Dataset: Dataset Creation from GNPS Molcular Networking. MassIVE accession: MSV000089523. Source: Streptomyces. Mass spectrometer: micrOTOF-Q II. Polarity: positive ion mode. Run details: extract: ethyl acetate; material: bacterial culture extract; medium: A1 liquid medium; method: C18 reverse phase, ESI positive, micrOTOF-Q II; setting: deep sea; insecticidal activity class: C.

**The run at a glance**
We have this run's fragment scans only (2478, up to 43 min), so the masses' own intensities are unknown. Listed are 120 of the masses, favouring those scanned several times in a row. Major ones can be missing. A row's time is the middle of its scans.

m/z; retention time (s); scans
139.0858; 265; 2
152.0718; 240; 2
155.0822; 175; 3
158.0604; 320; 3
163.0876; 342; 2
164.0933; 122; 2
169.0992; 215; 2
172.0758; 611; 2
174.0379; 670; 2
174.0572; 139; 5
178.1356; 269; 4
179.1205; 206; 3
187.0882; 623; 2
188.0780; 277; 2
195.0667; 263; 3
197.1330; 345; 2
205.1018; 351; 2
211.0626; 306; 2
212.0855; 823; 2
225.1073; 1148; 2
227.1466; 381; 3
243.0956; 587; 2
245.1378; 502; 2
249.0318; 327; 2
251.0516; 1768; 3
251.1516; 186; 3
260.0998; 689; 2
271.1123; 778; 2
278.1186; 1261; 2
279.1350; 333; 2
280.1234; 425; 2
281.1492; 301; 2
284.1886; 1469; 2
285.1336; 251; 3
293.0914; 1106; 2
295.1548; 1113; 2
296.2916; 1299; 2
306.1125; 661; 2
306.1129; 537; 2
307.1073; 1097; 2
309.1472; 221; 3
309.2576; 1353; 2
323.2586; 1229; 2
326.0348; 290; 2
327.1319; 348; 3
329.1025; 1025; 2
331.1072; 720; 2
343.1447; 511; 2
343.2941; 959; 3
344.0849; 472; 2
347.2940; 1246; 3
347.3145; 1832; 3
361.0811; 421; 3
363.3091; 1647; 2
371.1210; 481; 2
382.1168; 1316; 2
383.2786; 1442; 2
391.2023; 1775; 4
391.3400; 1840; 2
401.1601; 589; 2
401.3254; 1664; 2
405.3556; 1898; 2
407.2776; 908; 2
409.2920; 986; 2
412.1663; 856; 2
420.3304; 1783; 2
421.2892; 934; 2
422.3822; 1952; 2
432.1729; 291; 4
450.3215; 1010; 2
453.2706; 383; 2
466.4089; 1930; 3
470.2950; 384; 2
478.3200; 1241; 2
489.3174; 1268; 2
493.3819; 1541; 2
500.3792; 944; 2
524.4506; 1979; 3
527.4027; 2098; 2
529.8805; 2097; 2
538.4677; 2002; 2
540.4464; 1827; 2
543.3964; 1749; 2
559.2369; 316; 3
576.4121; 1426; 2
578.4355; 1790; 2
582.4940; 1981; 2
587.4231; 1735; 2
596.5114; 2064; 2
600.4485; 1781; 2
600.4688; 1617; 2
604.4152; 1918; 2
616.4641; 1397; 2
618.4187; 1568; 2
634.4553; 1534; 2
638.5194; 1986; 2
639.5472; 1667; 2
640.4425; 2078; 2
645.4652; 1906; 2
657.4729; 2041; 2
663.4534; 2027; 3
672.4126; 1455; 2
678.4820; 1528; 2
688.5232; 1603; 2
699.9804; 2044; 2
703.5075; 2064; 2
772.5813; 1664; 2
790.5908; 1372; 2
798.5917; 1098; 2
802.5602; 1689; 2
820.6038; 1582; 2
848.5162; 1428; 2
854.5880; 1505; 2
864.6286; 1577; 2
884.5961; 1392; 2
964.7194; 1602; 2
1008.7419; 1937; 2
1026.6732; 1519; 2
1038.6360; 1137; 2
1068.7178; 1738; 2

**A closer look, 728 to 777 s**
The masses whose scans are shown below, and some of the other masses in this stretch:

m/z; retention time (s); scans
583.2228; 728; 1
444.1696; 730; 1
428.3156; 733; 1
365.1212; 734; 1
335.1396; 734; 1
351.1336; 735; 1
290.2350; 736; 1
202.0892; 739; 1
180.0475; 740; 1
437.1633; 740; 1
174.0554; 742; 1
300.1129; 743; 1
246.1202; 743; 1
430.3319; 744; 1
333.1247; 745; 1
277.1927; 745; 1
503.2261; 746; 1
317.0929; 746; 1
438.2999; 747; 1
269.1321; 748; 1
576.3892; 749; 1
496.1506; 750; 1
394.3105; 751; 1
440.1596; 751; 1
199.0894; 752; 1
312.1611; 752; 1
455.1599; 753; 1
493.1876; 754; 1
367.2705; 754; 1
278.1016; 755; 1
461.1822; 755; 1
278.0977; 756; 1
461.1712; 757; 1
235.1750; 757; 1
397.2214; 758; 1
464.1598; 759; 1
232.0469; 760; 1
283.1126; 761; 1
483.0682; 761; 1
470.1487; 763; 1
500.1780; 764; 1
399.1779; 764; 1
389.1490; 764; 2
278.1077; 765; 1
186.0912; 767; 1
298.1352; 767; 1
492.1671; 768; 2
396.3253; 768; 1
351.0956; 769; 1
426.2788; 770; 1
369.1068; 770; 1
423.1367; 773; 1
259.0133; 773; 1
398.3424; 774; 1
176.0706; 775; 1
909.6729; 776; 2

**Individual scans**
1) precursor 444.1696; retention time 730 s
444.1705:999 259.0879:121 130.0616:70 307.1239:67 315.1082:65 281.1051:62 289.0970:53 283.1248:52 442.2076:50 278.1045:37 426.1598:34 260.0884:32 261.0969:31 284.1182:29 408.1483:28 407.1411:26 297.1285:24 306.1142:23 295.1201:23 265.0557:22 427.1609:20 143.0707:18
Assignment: Losses from the precursor: 2 H2O to 408.1483.

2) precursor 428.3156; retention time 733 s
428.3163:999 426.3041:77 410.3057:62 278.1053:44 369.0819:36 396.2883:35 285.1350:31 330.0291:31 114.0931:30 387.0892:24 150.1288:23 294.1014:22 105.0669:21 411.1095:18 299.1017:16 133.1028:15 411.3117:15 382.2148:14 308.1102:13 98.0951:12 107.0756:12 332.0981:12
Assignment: Ion formula probably C27H42NO3+.

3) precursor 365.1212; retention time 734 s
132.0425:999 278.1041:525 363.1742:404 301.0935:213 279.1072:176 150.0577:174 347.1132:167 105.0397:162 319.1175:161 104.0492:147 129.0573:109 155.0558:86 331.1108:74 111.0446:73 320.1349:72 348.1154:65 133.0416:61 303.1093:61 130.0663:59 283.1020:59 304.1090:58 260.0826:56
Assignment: Low-mass fragments fit 111.0446 C6H7O2+, 104.0492 C7H6N+.

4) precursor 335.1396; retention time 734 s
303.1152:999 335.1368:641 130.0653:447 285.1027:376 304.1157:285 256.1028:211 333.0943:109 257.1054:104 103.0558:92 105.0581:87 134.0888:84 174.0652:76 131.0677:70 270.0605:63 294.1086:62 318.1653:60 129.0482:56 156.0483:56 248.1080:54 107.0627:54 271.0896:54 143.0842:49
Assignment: C20H19N2O3+; most likely C20H18N2O3 as [M+H]+. No structure assigned.

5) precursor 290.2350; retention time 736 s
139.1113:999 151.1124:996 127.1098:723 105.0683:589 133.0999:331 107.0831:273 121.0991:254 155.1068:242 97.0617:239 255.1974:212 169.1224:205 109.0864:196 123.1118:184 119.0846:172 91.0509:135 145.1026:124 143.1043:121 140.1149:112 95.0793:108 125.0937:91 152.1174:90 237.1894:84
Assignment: Losses from the precursor: H2O + NH3 to 255.1974.

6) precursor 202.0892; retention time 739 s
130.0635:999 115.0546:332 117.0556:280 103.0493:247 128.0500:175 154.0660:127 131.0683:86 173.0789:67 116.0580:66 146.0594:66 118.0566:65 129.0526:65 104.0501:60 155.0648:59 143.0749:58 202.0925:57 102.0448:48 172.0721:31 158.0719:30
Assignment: Candidate ion formulas, none certain: C9H16NO2S+ 0.41. Low-mass fragments fit 103.0493 C3H7N2O2+.

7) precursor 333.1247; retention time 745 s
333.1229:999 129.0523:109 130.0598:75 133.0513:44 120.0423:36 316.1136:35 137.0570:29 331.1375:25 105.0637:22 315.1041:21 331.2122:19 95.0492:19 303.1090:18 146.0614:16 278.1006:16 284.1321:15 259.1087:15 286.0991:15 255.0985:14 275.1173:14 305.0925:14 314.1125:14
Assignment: Losses from the precursor: C2H4 to 305.0925.

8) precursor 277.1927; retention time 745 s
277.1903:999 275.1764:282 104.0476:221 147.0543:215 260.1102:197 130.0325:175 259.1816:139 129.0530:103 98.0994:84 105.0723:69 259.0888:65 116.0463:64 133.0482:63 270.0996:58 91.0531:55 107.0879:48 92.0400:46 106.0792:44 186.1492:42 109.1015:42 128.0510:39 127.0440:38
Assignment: Losses from the precursor: H2O to 259.1816. Low-mass fragments fit 109.1015 C8H13+.

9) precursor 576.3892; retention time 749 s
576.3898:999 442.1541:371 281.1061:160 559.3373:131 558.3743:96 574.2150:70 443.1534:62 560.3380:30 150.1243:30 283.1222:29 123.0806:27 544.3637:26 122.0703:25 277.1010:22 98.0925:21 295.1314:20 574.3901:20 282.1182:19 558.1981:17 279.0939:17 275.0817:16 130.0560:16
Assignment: Losses from the precursor: H2O to 558.3743. Low-mass fragments fit 123.0806 C8H11O+.

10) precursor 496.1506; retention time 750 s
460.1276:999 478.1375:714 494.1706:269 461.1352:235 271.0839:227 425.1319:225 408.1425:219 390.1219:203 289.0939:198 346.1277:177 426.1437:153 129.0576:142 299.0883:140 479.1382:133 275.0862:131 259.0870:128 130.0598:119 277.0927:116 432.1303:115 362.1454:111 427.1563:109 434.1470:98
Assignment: Candidate ion formulas, none certain: C28H22N3O6+ 0.23. Losses from the precursor: H2O to 478.1375, 2 H2O to 460.1276, CH2O2 + H2O to 432.1303.

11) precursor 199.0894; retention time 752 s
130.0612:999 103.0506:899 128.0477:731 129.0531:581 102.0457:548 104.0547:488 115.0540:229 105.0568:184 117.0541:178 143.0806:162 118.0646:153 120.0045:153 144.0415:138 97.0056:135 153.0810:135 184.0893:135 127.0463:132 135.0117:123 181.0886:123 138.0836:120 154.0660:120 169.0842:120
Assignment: Unknown.

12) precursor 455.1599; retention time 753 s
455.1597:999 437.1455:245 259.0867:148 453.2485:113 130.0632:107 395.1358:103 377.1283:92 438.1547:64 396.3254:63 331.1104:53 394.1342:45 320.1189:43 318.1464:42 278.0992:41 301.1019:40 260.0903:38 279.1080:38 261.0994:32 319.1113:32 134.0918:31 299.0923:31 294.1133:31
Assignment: Ion formula probably C27H23N2O5+.
Fragment ions: 259.0867 = C17H11N2O+ | 261.0994 = C17H13N2O+ | 278.0992 = C14H16NO5+ | 299.0923 = C20H13NO2+• | 301.1019 = C24H13+ | 318.1464 = C21H20NO2+ | 319.1113 = C24H15O+ | 320.1189 = C24H16O+• | 331.1104 = C25H15O+ | 377.1283 = C25H17N2O2+ (C2H6O3 lost) | 395.1358 = C25H19N2O3+ (C2H4O2 lost) | 437.1455 = C27H21N2O4+ (H2O lost) | 438.1547 = C27H22N2O4+• | 455.1597 = precursor

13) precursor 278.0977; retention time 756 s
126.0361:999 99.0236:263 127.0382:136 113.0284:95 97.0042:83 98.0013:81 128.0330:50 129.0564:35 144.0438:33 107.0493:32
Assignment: Candidate ion formulas, none certain: C11H21NO3PS+ 0.13.

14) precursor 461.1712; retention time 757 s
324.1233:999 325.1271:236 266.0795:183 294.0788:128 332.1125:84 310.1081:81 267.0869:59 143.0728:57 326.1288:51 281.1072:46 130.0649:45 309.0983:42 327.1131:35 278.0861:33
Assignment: Ion formula probably C26H25N2O6+.
Fragment ions: 130.0649 = C9H8N+ | 266.0795 = C16H12NO3+ | 267.0869 = C13H15O6+ | 281.1072 = C20H13N2+ | 324.1233 = C19H18NO4+ | 332.1125 = C17H18NO6+

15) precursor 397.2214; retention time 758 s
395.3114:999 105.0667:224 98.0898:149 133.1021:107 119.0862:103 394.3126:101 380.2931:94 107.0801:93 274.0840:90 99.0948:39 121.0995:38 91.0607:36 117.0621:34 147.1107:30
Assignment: Ion formula probably C21H33O7+. Some main peaks are unassigned, so the spectrum may be mixed.

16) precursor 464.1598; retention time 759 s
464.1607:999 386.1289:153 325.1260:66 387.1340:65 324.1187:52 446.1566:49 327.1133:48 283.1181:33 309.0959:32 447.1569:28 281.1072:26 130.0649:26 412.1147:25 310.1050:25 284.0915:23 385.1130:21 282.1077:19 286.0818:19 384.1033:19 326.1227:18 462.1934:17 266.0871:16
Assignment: Low-mass fragments fit 130.0649 C9H8N+. Commonly read as 130.0649 (indole methylene), though other structures fit.

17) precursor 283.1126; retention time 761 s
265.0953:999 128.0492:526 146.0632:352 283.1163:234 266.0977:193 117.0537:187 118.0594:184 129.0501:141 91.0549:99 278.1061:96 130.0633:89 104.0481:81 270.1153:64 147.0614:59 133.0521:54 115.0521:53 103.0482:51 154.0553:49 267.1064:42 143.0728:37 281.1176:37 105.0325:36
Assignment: Low-mass fragments fit 117.0537 C5H9O3+, 91.0549 C7H7+.

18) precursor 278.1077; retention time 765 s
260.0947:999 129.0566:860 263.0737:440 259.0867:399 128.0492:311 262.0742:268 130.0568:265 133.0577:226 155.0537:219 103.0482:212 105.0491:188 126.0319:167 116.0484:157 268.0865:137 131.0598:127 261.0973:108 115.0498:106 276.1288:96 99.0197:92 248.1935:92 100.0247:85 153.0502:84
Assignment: Losses from the precursor: H2O to 260.0947.

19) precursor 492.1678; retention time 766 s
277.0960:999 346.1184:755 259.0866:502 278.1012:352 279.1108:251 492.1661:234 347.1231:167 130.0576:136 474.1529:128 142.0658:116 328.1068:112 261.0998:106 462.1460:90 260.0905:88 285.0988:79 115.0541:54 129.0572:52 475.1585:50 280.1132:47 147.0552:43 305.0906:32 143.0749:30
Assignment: Losses from the precursor: H2O to 474.1529. Low-mass fragments fit 115.0541 C9H7+.

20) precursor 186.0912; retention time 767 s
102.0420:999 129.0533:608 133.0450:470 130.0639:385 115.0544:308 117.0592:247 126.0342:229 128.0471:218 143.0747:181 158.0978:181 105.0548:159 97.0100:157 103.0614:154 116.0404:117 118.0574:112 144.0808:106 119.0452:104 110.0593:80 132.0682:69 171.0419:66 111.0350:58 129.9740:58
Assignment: Ion formula probably C12H12NO+. This spectrum alone may not be enough to confirm it. Some main peaks are unassigned, so the spectrum may be mixed.

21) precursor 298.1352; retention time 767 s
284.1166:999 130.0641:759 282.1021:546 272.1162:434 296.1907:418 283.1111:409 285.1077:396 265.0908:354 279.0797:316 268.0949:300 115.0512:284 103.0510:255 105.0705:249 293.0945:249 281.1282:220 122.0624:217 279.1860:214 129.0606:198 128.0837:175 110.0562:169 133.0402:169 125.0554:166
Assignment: Low-mass fragments fit 130.0641 C9H8N+, 105.0705 C8H9+. Commonly read as 130.0641 (indole methylene), though other structures fit.

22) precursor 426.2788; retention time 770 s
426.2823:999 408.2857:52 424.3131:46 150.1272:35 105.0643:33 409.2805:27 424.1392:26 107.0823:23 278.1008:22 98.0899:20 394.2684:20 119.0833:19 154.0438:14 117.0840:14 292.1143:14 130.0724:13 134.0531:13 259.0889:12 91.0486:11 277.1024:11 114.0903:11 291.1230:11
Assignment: Low-mass fragments fit 150.1272 C10H16N+, 105.0643 C3H9N2O2+.

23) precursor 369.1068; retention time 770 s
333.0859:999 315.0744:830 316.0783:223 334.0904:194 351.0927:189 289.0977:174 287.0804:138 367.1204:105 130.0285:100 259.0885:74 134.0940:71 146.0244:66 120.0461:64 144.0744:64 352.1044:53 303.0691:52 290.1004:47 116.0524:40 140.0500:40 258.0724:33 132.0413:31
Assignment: C19H17N2O6+; most likely C19H16N2O6 as [M+H]+. No structure assigned.
Fragment ions: 287.0804 = C18H11N2O2+ | 289.0977 = C18H13N2O2+ (CH4O4 lost) | 315.0744 = C19H11N2O3+ (3 H2O lost) | 333.0859 = C19H13N2O4+ (2 H2O lost)

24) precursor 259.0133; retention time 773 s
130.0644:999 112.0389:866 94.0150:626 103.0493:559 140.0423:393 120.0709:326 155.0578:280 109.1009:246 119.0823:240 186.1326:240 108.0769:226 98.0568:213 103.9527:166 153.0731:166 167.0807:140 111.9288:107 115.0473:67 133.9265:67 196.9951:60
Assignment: Low-mass fragments fit 112.0389 C5H6NO2+.

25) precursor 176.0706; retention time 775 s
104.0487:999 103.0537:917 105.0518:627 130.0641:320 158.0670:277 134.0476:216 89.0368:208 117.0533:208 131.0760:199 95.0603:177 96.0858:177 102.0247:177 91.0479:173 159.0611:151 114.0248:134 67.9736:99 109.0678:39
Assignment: C10H10NO2+; most likely C10H9NO2 as [M+H]+. No structure assigned. Some main peaks are unassigned, so the spectrum may be mixed.

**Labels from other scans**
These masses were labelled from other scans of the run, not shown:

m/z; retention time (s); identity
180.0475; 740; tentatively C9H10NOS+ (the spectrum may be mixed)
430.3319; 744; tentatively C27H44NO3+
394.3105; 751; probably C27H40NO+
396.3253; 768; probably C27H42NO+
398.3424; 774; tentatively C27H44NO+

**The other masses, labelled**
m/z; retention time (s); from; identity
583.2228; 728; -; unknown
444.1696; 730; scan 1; unknown
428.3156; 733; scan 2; tentatively C27H42NO3+
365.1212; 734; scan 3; unknown
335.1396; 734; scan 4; probably C20H18N2O3 [M+H]+
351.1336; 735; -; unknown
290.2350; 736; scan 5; unknown
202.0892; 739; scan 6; unknown
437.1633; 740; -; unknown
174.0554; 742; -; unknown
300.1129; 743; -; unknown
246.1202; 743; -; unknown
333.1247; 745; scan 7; unknown
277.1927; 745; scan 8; unknown
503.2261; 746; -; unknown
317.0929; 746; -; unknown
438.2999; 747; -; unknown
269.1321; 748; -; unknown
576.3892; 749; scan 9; unknown
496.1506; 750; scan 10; unknown
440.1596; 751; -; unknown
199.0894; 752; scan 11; unknown
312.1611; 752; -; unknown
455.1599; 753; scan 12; tentatively C27H23N2O5+
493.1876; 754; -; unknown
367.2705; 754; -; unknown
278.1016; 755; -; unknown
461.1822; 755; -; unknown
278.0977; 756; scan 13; unknown
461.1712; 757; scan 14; tentatively C26H25N2O6+
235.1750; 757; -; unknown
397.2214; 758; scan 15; tentatively C21H33O7+ (the spectrum may be mixed)
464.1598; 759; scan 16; unknown
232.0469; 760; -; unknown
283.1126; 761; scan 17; unknown
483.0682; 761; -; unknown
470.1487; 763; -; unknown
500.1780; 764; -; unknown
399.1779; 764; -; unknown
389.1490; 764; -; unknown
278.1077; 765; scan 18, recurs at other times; unknown (perhaps background, or a peak's tail)
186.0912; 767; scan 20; tentatively C12H12NO+ (the spectrum may be mixed)
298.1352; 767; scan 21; unknown
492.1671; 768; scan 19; unknown
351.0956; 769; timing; probably [M+H-H2O]+ of the molecule that gives 369.1068 (C19H16N2O6)
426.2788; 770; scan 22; unknown
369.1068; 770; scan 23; probably C19H16N2O6 [M+H]+
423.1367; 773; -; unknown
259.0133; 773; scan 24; unknown
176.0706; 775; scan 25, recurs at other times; probably C10H9NO2 [M+H]+ (the spectrum may be mixed) (perhaps background, or a peak's tail)
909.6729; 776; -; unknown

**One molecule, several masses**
- At 770 s, 2 masses probably come from one molecule, C19H16N2O6: 369.1068 [M+H]+ and 351.0956 [M+H-H2O]+.